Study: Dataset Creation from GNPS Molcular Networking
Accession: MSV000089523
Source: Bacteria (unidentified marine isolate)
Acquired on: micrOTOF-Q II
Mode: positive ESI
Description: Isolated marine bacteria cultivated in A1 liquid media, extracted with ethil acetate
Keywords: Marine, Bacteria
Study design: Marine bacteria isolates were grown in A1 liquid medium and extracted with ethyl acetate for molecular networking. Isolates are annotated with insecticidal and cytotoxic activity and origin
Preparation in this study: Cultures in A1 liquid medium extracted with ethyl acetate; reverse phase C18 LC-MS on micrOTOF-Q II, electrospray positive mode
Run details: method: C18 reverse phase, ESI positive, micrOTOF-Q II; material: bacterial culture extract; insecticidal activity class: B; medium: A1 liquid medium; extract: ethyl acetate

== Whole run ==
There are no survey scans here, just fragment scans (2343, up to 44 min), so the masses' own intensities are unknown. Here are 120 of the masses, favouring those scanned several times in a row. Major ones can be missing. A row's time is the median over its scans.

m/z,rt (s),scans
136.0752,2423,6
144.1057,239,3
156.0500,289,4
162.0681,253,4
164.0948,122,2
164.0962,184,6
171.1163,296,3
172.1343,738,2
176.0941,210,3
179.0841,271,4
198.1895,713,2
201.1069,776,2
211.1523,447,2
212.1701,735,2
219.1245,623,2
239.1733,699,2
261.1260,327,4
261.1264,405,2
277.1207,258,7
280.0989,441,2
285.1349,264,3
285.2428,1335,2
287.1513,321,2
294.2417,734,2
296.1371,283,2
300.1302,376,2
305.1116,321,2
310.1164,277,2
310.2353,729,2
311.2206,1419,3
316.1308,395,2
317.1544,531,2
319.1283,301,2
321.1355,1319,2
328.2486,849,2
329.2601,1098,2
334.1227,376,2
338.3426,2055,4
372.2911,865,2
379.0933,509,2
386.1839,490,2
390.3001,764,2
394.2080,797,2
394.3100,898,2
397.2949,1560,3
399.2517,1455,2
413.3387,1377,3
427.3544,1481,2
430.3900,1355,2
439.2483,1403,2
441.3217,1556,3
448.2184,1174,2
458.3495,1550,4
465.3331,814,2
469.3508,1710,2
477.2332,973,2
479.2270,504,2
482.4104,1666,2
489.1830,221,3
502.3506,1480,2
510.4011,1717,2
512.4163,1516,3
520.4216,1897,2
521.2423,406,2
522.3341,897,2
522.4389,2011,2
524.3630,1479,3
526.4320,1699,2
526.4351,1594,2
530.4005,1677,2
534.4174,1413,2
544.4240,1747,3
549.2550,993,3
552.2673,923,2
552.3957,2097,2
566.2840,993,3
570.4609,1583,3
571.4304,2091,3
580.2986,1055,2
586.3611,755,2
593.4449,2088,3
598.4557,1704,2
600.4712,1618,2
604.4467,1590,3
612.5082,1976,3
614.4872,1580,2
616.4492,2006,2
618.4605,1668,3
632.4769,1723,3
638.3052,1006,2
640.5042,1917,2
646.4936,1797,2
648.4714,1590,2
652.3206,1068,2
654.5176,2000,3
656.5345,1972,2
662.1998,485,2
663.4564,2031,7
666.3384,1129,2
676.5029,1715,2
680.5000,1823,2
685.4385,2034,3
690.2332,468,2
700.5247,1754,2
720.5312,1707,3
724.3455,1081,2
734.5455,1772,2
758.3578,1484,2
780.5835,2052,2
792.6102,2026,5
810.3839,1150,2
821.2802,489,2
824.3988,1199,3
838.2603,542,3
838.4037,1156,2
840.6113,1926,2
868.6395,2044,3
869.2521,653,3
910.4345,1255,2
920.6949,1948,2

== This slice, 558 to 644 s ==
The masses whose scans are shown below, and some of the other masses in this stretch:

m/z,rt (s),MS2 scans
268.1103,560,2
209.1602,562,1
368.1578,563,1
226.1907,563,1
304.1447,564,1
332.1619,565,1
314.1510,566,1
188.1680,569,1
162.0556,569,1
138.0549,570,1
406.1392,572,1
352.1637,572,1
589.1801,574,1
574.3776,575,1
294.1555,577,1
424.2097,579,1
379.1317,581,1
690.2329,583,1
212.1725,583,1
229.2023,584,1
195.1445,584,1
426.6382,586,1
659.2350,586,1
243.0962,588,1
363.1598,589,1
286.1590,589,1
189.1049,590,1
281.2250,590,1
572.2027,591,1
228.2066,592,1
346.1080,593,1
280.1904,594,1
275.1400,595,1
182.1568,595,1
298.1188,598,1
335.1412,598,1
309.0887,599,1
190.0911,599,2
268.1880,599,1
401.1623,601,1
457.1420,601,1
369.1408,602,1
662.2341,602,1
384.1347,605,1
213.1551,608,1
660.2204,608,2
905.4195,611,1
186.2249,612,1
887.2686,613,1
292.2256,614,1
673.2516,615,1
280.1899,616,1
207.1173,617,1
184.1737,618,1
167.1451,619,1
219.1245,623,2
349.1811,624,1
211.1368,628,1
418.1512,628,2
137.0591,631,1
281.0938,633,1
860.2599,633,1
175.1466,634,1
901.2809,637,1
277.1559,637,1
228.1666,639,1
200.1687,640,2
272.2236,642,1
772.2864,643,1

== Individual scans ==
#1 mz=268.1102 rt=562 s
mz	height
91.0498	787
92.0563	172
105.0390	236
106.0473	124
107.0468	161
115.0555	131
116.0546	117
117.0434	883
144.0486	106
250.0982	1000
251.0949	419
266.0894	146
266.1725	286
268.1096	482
Mass differences fit H2O to 250.0982. Ranked ion formulas (unconfirmed): C12H18N3O2S+ 0.20; C15H14N3O2+ 0.10. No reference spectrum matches.

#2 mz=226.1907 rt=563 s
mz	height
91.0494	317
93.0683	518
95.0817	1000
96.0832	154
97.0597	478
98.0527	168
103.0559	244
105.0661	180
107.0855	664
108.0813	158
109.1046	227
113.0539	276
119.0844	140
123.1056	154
By mass alone: 108.0813 C7H10N+, 107.0855 C8H11+. No formula scored well. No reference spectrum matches.

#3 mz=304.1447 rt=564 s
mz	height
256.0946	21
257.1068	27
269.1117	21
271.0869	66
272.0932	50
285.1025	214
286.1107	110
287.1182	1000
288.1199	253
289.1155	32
Ion C19H18N3O+, likely [M+H]+ of C19H17N3O; structure open. (p = 0.76).
Fragment ions: 287.1182 = C19H15N2O+ (loss of NH3)

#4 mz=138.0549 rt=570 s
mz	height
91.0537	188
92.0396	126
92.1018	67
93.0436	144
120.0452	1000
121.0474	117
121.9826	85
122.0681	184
Ion formula C7H8NO2+; adduct and structure open. (p = 1.00).
Fragment ions: 120.0452 = C7H6NO+ (loss of H2O)

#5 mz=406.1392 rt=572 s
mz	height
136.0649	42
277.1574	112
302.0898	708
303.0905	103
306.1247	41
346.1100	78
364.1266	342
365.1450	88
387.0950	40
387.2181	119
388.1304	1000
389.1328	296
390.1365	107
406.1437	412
Mass differences fit C2H2O to 364.1266. Ranked ion formulas (unconfirmed): C20H22F2N3O2S+ 0.15. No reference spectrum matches.

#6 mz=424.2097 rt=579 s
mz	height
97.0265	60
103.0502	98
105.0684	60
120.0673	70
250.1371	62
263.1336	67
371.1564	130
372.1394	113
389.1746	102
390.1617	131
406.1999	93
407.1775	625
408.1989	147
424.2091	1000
Mass differences fit NH3 to 407.1775, H2O to 406.1999. Ranked ion formulas (unconfirmed): C20H30N3O7+ 0.10. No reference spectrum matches.

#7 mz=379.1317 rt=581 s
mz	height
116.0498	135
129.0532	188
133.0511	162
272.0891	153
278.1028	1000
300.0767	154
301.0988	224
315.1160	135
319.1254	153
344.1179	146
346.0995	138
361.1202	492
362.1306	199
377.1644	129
Mass differences fit H2O to 361.1202, CH2O2 + H2O to 315.1160. Ranked ion formulas (unconfirmed): C18H23N2O5S+ 0.64. The first would be C18H22N2O5S as [M+H]+. Under C18H23N2O5S+: assigned product ions: 361.1202 C18H21N2O4S+, 319.1254 C16H19N2O5+, 315.1160 C17H19N2O2S+, 301.0988 C16H17N2O2S+, 272.0891 C15H14NO4+, 129.0532 C6H9O3+, 116.0498 C8H6N+. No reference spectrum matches.

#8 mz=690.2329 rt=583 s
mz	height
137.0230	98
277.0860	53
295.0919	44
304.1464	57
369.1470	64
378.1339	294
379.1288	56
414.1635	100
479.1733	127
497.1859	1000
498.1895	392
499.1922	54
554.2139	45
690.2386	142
Ranked ion formulas (unconfirmed): C40H36NO10+ 0.13. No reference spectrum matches.

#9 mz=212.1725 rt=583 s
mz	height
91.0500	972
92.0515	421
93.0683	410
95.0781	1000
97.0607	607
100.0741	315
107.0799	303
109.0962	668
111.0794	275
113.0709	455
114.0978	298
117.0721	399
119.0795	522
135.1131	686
No formula scored well. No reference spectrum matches.

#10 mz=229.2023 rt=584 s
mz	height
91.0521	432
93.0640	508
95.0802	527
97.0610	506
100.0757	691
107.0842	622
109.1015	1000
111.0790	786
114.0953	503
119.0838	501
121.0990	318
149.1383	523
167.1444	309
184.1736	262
By mass alone: 149.1383 C5H17N4O+. Ranked ion formulas (unconfirmed): C11H25N4O+ 0.09. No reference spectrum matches.

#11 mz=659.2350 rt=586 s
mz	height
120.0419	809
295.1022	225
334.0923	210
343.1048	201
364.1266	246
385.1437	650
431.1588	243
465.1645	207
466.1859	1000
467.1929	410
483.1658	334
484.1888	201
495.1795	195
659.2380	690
Ranked ion formulas (unconfirmed): C33H39O14+ 0.28. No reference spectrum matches.

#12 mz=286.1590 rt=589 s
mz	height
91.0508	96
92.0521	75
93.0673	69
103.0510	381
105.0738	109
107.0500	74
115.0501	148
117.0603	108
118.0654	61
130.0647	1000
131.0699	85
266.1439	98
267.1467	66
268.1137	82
Ranked ion formulas (unconfirmed): C13H24N3O2S+ 0.10. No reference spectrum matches.

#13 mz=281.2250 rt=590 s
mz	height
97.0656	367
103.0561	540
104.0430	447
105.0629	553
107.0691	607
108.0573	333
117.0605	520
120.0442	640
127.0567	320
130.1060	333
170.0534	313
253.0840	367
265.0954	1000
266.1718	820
No formula scored well. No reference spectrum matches.

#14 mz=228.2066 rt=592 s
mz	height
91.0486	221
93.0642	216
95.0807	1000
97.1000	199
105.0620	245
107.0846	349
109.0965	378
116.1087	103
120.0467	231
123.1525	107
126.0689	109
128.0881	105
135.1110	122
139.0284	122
By mass alone: 97.1000 C7H13+. No formula scored well. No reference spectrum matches.

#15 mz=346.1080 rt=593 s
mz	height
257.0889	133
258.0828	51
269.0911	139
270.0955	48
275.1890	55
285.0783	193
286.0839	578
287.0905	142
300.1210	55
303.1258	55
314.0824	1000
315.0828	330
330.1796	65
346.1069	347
Ion formula probably C21H16NO4+. (p = 0.59).
Fragment ions: 346.1069 = precursor; 314.0824 = C20H12NO3+ (loss of CH4O); 286.0839 = C19H12NO2+ (loss of C2H4O2)

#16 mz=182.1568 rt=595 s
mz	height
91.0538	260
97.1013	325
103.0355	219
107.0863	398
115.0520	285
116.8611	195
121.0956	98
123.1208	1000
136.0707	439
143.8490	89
By mass alone: 107.0863 C8H11+. No formula scored well. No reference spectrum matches.

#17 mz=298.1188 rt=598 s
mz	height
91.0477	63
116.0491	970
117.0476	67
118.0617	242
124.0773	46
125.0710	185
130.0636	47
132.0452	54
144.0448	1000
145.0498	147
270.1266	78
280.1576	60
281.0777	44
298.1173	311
Ion formula probably C16H16N3O3+. (p = 0.60).
Fragment ions: 298.1173 = precursor; 144.0448 = C9H6NO+; 132.0452 = C8H6NO+; 130.0636 = C9H8N+; 125.0710 = C6H9N2O+; 116.0491 = C8H6N+

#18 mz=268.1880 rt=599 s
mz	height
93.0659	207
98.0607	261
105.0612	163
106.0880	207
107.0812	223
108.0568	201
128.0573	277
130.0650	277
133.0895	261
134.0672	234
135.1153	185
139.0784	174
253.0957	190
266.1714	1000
Ranked ion formulas (unconfirmed): C15H26NO3+ 0.10. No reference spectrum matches.

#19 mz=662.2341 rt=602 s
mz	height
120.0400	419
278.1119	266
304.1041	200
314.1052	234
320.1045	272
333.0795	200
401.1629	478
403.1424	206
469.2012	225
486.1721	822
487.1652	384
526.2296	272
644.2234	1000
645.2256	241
Mass differences fit H2O to 644.2234. Ranked ion formulas (unconfirmed): C39H36NO9+ 0.27; C34H36N3O11+ 0.19. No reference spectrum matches.

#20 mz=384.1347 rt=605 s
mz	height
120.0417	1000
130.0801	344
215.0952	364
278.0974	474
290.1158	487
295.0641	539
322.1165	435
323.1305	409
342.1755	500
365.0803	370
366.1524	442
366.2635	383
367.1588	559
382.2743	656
No formula scored well. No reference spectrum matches.

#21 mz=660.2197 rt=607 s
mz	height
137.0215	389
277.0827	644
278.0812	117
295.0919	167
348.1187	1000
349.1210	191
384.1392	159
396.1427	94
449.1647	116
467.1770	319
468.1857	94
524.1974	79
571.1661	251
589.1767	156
Ranked ion formulas (unconfirmed): C39H34NO9+ 0.36; C28H38NO17+ 0.35; C34H34N3O11+ 0.16. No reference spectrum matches.

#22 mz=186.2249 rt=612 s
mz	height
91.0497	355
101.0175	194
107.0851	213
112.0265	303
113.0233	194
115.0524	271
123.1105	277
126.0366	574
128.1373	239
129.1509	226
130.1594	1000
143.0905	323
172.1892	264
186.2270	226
No formula scored well. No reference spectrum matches.

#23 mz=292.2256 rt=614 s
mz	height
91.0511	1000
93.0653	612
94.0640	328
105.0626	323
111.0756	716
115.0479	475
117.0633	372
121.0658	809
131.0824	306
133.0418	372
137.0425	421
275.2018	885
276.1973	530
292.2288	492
Ion formula probably C18H30NO2+. Much of the strong signal is not assigned to this ion.

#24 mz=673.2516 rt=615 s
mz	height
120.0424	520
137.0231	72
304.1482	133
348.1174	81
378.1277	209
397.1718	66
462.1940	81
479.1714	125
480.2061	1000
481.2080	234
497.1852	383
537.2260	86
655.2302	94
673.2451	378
No formula scored well. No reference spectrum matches.

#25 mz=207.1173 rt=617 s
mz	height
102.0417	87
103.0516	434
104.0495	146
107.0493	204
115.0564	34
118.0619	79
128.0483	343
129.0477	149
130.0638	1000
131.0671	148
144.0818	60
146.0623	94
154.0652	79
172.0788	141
Mass differences fit H2O + NH3 to 172.0788. No formula scored well. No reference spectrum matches.

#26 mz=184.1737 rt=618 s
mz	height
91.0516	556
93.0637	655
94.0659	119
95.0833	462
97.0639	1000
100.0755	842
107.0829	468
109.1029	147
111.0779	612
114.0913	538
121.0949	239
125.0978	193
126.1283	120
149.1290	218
No formula scored well. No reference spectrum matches.

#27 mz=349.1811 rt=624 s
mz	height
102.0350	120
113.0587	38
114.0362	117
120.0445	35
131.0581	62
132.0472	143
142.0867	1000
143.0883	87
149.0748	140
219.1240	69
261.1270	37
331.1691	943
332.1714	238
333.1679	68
Ion formula probably C15H29N2O5S+. (p = 0.51).
Fragment ions: 331.1691 = C15H27N2O4S+ (loss of H2O); 149.0748 = C5H13N2OS+; 142.0867 = C7H12NO2+; 132.0472 = C5H10NOS+; 131.0581 = C8H7N2+; 114.0362 = C5H8NS+

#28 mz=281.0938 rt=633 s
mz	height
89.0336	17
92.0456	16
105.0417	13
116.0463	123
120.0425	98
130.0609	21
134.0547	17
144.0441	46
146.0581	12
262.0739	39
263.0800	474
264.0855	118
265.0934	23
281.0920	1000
Ion formula probably C16H13N2O3+. (p = 0.63).
Fragment ions: 281.0920 = precursor; 263.0800 = C16H11N2O2+ (loss of H2O); 144.0441 = C9H6NO+; 120.0425 = C7H6NO+

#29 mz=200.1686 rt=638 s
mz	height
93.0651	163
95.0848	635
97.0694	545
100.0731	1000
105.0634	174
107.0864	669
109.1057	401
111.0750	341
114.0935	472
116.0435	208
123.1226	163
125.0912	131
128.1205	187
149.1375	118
Mass differences fit C3H9NO2 to 109.1057. No formula scored well. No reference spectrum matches.

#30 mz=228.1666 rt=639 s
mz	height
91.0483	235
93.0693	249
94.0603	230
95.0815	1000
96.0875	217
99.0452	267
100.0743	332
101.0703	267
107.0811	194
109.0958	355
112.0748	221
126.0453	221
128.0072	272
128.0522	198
No formula scored well. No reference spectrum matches.

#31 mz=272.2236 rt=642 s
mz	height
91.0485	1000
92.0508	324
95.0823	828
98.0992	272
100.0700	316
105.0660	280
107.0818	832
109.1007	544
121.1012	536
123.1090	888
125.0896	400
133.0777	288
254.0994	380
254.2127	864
Ion formula probably C15H30NO3+. Much of the strong signal is not assigned to this ion.

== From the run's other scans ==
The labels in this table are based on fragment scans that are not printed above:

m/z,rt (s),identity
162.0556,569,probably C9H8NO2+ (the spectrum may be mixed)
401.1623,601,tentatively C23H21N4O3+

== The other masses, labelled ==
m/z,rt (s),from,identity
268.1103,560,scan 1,no label
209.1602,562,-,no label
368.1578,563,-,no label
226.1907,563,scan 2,no label
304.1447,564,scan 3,probably C19H17N3O [M+H]+
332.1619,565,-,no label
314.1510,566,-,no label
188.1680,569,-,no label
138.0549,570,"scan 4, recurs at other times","C7H8NO2+ (perhaps background, or a peak's tail)"
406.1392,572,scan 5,no label
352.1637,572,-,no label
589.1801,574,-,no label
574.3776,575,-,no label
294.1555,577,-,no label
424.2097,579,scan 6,no label
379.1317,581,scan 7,no label
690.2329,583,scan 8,no label
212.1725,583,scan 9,no label
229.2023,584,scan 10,no label
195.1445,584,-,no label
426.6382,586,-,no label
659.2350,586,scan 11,no label
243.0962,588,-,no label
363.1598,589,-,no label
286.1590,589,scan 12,no label
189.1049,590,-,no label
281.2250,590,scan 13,no label
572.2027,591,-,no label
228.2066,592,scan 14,no label
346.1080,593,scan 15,tentatively C21H16NO4+
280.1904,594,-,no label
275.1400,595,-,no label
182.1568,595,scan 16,no label
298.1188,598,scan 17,tentatively C16H16N3O3+
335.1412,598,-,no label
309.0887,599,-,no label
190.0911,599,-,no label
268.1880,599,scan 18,no label
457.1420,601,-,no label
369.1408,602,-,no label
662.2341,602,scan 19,no label
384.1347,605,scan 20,no label
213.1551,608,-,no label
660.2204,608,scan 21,no label
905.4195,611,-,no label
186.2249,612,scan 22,no label
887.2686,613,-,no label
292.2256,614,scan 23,tentatively C18H30NO2+ (the spectrum may be mixed)
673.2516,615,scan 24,no label
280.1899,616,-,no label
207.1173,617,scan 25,no label
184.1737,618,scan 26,no label
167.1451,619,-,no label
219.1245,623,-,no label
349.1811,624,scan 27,tentatively C15H29N2O5S+
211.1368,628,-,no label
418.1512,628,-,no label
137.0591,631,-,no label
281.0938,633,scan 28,tentatively C16H13N2O3+
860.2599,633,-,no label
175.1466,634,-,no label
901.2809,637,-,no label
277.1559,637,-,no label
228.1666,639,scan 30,no label
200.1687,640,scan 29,no label
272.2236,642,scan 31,tentatively C15H30NO3+ (the spectrum may be mixed)
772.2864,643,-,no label